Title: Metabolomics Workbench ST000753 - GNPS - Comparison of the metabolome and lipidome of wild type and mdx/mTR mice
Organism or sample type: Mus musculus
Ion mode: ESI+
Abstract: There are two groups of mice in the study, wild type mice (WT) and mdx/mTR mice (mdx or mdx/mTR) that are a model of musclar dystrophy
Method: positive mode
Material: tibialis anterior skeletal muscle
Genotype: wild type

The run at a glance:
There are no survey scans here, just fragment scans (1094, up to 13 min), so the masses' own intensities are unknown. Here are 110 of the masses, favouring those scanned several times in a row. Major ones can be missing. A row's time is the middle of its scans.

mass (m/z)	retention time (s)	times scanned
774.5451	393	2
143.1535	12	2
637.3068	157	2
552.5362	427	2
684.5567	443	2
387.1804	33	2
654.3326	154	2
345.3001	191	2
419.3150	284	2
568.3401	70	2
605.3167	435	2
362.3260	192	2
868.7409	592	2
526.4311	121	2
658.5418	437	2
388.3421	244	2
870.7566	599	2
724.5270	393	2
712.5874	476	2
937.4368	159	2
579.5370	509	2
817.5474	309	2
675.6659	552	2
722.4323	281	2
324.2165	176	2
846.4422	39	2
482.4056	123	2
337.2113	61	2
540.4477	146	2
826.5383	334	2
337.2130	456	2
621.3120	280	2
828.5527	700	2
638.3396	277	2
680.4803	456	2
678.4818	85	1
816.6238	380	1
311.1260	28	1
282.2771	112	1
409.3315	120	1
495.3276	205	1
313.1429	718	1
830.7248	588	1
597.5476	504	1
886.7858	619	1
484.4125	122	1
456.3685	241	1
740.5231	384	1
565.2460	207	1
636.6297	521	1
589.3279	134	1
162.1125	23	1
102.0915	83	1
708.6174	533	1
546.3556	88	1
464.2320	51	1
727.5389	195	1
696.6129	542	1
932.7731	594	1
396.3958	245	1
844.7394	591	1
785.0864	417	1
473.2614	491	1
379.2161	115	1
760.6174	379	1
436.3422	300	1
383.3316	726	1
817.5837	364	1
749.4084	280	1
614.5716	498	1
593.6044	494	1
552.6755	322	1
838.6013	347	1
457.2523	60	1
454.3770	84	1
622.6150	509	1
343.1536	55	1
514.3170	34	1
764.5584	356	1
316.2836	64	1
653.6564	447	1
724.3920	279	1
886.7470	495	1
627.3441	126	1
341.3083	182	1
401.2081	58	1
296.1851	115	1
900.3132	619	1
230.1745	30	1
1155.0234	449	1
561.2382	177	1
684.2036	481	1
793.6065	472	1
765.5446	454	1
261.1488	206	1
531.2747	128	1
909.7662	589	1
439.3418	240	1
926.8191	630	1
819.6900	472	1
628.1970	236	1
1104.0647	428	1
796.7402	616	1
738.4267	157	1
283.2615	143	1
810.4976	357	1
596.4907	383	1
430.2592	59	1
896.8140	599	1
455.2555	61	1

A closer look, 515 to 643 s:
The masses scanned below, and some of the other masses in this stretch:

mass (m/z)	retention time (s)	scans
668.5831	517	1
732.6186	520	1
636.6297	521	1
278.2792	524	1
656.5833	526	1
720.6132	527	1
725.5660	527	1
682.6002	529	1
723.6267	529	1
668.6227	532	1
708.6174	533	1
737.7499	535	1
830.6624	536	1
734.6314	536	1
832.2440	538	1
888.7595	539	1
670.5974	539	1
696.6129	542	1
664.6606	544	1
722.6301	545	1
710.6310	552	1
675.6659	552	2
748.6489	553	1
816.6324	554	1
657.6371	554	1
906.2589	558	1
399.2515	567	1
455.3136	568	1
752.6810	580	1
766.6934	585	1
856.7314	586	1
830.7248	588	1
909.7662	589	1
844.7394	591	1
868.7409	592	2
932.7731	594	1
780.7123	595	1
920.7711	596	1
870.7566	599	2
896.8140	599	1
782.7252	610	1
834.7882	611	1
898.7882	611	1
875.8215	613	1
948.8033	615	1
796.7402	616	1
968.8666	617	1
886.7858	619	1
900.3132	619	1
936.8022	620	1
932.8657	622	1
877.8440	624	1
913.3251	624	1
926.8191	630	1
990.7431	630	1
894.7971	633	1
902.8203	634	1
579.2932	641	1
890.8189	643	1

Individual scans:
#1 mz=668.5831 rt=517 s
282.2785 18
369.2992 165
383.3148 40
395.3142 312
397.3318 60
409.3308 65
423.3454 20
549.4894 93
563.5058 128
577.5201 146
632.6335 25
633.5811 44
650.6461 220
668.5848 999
Ion formula C40H78NO6+; adduct and structure open.
Fragment ions:
282.2785: C18H36NO+
369.2992: C22H41O4+
383.3148: C23H43O4+
395.3142: C24H43O4+
397.3318: C24H45O4+
409.3308: C25H45O4+
423.3454: C26H47O4+
549.4894: C35H65O4+ (C5H13NO2 lost)
577.5201: C37H69O4+ (C3H9NO2 lost)
668.5848: C40H78NO6+ precursor

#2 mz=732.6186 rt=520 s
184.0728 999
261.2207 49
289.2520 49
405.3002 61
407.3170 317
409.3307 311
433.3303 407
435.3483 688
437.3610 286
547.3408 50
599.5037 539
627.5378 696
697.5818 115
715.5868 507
Level 4: C45H82NO6+.
Fragment ions:
261.2207: C18H29O+
289.2520: C20H33O+
405.3002: C25H41O4+
407.3170: C25H43O4+
409.3307: C25H45O4+
433.3303: C27H45O4+
435.3483: C27H47O4+
437.3610: C27H49O4+
599.5037: C39H67O4+ (C6H15NO2 lost)
715.5868: C45H79O6+ (NH3 lost)

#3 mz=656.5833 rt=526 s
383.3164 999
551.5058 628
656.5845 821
Ion formula C39H78NO6+; adduct and structure open. Likely class: Glycerolipids.
Fragment ions:
383.3164: C23H43O4+
656.5845: C39H78NO6+ precursor

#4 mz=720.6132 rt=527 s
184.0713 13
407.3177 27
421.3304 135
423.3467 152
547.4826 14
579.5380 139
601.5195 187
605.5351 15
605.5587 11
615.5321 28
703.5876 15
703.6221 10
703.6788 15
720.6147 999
Likely formula C44H78O6 ([M+NH4]+, ion C44H82NO6+).
Fragment ions:
407.3177: C25H43O4+
421.3304: C26H45O4+
423.3467: C26H47O4+
601.5195: C39H69O4+ (C5H13NO2 lost)
615.5321: C40H71O4+ (C4H11NO2 lost)
703.5876: C44H79O6+ (NH3 lost)
720.6147: C44H82NO6+ precursor

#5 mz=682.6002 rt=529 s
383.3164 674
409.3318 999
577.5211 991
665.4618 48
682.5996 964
Ion formula C41H80NO6+; adduct and structure open.
Fragment ions:
383.3164: C23H43O4+
409.3318: C25H45O4+
682.5996: C41H80NO6+ precursor

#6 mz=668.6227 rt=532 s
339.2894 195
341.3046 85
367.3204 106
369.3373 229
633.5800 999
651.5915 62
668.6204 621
diacylglycerol; DG 38:1; C41H78O5; [M+NH4]+. Sum composition; the individual chains are not resolved.
Fragment ions:
339.2894: C21H39O3+
341.3046: C21H41O3+
367.3204: C23H43O3+
369.3373: C23H45O3+
633.5800: C41H77O4+ (H2O + NH3 lost)
651.5915: C41H79O5+ (NH3 lost)
668.6204: C41H82NO5+ precursor

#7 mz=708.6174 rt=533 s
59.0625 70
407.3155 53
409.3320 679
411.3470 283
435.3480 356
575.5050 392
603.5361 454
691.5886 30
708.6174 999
[M+NH4]+ of TG 40:2, C43H78O6 (rule-based lipid annotation).
Fragment ions:
407.3155: C25H43O4+
409.3320: C25H45O4+
411.3470: C25H47O4+
435.3480: C27H47O4+
575.5050: C37H67O4+ (C6H15NO2 lost)
603.5361: C39H71O4+ (C4H11NO2 lost)
691.5886: C43H79O6+ (NH3 lost)
708.6174: C43H82NO6+ precursor

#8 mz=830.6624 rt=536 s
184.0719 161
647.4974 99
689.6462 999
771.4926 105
Ion formula C47H93NO8P+; adduct and structure open.
Fragment ions:
647.4974: C36H72O7P+ (C11H21NO lost)
689.6462: C45H85O4+ (C2H8NO4P lost)

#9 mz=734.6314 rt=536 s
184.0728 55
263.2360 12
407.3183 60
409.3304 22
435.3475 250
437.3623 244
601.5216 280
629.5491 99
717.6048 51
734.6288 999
Ion formula C45H84NO6+; adduct and structure open.
Fragment ions:
263.2360: C18H31O+
409.3304: C25H45O4+
435.3475: C27H47O4+
437.3623: C27H49O4+
629.5491: C41H73O4+ (C4H11NO2 lost)
717.6048: C45H81O6+ (NH3 lost)
734.6288: C45H84NO6+ precursor

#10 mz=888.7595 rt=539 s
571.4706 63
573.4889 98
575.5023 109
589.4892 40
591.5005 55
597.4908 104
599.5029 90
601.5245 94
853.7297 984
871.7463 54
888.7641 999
Likely formula C55H98O7 ([M+NH4]+, ion C55H102NO7+). Likely class: Glycerolipids.
Fragment ions:
571.4706: C37H63O4+
573.4889: C37H65O4+
575.5023: C37H67O4+
591.5005: C37H67O5+
599.5029: C39H67O4+
853.7297: C55H97O6+ (H2O + NH3 lost)
888.7641: C55H102NO7+ precursor

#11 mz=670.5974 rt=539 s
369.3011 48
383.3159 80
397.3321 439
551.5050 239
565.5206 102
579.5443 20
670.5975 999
Likely formula C40H76O6 ([M+NH4]+, ion C40H80NO6+).
Fragment ions:
369.3011: C22H41O4+
383.3159: C23H43O4+
397.3321: C24H45O4+
551.5050: C35H67O4+ (C5H13NO2 lost)
565.5206: C36H69O4+ (C4H11NO2 lost)
670.5975: C40H80NO6+ precursor

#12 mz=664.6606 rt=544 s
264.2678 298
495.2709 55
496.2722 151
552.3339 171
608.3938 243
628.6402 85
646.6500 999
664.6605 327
Likely formula C43H85NO3 ([M+H]+, ion C43H86NO3+).
Fragment ions:
264.2678: C18H34N+
628.6402: C43H82NO+ (2 H2O lost)
646.6500: C43H84NO2+ (H2O lost)
664.6605: C43H86NO3+ precursor

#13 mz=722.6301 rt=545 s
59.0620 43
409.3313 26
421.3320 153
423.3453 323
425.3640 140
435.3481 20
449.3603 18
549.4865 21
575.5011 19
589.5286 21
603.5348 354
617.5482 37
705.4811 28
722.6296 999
Level 3: TG 41:2 | C44H80O6 | [M+NH4]+. Sum composition; the individual chains are not resolved.
Fragment ions:
409.3313: C25H45O4+
421.3320: C26H45O4+
423.3453: C26H47O4+
425.3640: C26H49O4+
435.3481: C27H47O4+
449.3603: C28H49O4+
549.4865: C35H65O4+ (C9H19NO2 lost)
575.5011: C37H67O4+ (C7H17NO2 lost)
603.5348: C39H71O4+ (C5H13NO2 lost)
617.5482: C40H73O4+ (C4H11NO2 lost)
722.6296: C44H84NO6+ precursor

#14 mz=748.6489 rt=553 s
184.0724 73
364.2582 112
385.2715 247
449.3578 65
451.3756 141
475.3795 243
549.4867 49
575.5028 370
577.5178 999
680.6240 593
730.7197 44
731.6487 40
[M+NH4]+ of TG 43:3, C46H82O6 (rule-based lipid annotation).
Fragment ions:
385.2715: C25H37O3+
451.3756: C28H51O4+
475.3795: C30H51O4+
549.4867: C35H65O4+ (C11H21NO2 lost)
575.5028: C37H67O4+ (C9H19NO2 lost)
577.5178: C37H69O4+ (C9H17NO2 lost)

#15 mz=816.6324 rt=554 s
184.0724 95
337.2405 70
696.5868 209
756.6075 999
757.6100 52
Best ion formula, uncertain: C47H87NNaO8+. Another ion of the same compound would help confirm this.
Fragment ions:
756.6075: C45H83NNaO6+ (C2H4O2 lost)

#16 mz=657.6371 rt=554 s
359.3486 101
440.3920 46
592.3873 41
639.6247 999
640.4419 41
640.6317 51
Neutral losses: H2O to 639.6247. Candidate ion formulas, none certain: C41H85O5+ 0.46. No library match.

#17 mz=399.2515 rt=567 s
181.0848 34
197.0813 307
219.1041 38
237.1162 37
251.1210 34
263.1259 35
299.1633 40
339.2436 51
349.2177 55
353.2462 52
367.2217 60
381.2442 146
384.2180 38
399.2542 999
Best ion formula, uncertain: C25H35O4+. A better scan would help confirm this.
Fragment ions:
181.0848: C10H13O3+
197.0813: C10H13O4+
299.1633: C19H23O3+ (C6H12O lost)
349.2177: C24H29O2+
353.2462: C24H33O2+ (CH2O2 lost)
381.2442: C25H33O3+ (H2O lost)
399.2542: C25H35O4+ precursor
Structure candidates for C25H34O4 [M+H]+, most likely first:
COC1=C(OC)C(=O)C(CCCCCCCCCCc2ccccc2)=C(C)C1=O: 34%
something else: 66%

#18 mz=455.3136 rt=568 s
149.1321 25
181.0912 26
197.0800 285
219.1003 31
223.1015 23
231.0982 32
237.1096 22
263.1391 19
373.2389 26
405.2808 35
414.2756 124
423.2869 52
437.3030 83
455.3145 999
Best ion formula, uncertain: C27H44NaO4+.
Fragment ions:
149.1321: C11H17+
197.0800: C10H13O4+
219.1003: C13H15O3+
231.0982: C12H16NaO3+
237.1096: C11H18NaO4+
414.2756: C24H39NaO4+•
423.2869: C26H40NaO3+ (CH4O lost)
437.3030: C27H42NaO3+ (H2O lost)
455.3145: C27H44NaO4+ precursor

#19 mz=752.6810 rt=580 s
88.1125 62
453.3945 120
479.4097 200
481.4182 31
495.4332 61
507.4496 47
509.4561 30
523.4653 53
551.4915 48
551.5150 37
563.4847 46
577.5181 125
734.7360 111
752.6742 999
Best ion formula, uncertain: C46H90NO6+. Likely class: Glycerolipids.
Fragment ions:
453.3945: C28H53O4+
479.4097: C30H55O4+
509.4561: C32H61O4+
577.5181: C37H69O4+ (C9H21NO2 lost)
752.6742: C46H90NO6+ precursor

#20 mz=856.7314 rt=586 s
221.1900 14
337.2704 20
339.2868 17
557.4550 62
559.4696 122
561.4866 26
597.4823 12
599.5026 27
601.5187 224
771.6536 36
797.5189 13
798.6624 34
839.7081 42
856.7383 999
Best ion formula, uncertain: C54H96NO6+.

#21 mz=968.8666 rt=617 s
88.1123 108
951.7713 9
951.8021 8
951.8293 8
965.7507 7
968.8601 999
Best ion formula, uncertain: C62H114NO6+.

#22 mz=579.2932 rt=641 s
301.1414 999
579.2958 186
Best ion formula, uncertain: C32H44NaO8+.

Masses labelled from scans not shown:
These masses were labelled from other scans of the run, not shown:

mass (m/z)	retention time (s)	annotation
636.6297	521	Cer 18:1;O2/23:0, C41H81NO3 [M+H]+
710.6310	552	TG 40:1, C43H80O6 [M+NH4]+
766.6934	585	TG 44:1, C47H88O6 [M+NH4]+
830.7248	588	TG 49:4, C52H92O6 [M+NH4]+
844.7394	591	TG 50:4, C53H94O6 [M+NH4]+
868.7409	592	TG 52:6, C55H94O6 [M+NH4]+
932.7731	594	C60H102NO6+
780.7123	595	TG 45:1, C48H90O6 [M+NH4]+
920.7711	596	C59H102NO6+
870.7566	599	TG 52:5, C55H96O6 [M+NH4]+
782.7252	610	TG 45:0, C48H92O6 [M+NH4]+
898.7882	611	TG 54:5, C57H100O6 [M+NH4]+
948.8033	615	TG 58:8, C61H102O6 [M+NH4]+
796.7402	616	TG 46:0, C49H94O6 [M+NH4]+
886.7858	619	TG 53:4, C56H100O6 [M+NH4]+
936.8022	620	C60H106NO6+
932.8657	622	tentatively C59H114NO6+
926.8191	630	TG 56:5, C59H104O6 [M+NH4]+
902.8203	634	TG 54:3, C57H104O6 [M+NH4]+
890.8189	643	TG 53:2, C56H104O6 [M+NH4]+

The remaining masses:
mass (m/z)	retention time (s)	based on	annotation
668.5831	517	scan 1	C40H78NO6+
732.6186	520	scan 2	C45H82NO6+
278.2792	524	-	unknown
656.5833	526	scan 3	C39H78NO6+
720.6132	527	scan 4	probably C44H78O6 [M+NH4]+
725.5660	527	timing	probably [M+Na]+ of the molecule that gives 720.6132 (C44H78O6)
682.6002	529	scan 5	C41H80NO6+
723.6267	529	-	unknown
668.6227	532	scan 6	DG 38:1, C41H78O5 [M+NH4]+
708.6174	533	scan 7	TG 40:2, C43H78O6 [M+NH4]+
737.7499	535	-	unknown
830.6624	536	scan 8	C47H93NO8P+
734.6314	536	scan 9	C45H84NO6+
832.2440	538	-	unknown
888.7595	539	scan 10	probably C55H98O7 [M+NH4]+
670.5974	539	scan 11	probably C40H76O6 [M+NH4]+
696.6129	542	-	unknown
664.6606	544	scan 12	probably C43H85NO3 [M+H]+
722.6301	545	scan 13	TG 41:2, C44H80O6 [M+NH4]+
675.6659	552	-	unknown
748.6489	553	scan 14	TG 43:3, C46H82O6 [M+NH4]+
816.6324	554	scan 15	tentatively C47H87NNaO8+
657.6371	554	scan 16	unknown
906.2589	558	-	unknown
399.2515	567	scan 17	tentatively C25H35O4+
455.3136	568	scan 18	tentatively C27H44NaO4+
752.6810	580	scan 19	tentatively C46H90NO6+
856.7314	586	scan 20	perhaps an isotope peak of C54H96NO6+
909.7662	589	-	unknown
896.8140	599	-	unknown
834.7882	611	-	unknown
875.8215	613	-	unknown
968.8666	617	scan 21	tentatively C62H114NO6+
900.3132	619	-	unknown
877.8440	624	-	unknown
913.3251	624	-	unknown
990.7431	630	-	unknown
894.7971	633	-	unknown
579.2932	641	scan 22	tentatively C32H44NaO8+

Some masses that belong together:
- At 527 s, 2 masses probably come from one molecule, C44H78O6: 720.6132 [M+NH4]+ and 725.5660 [M+Na]+.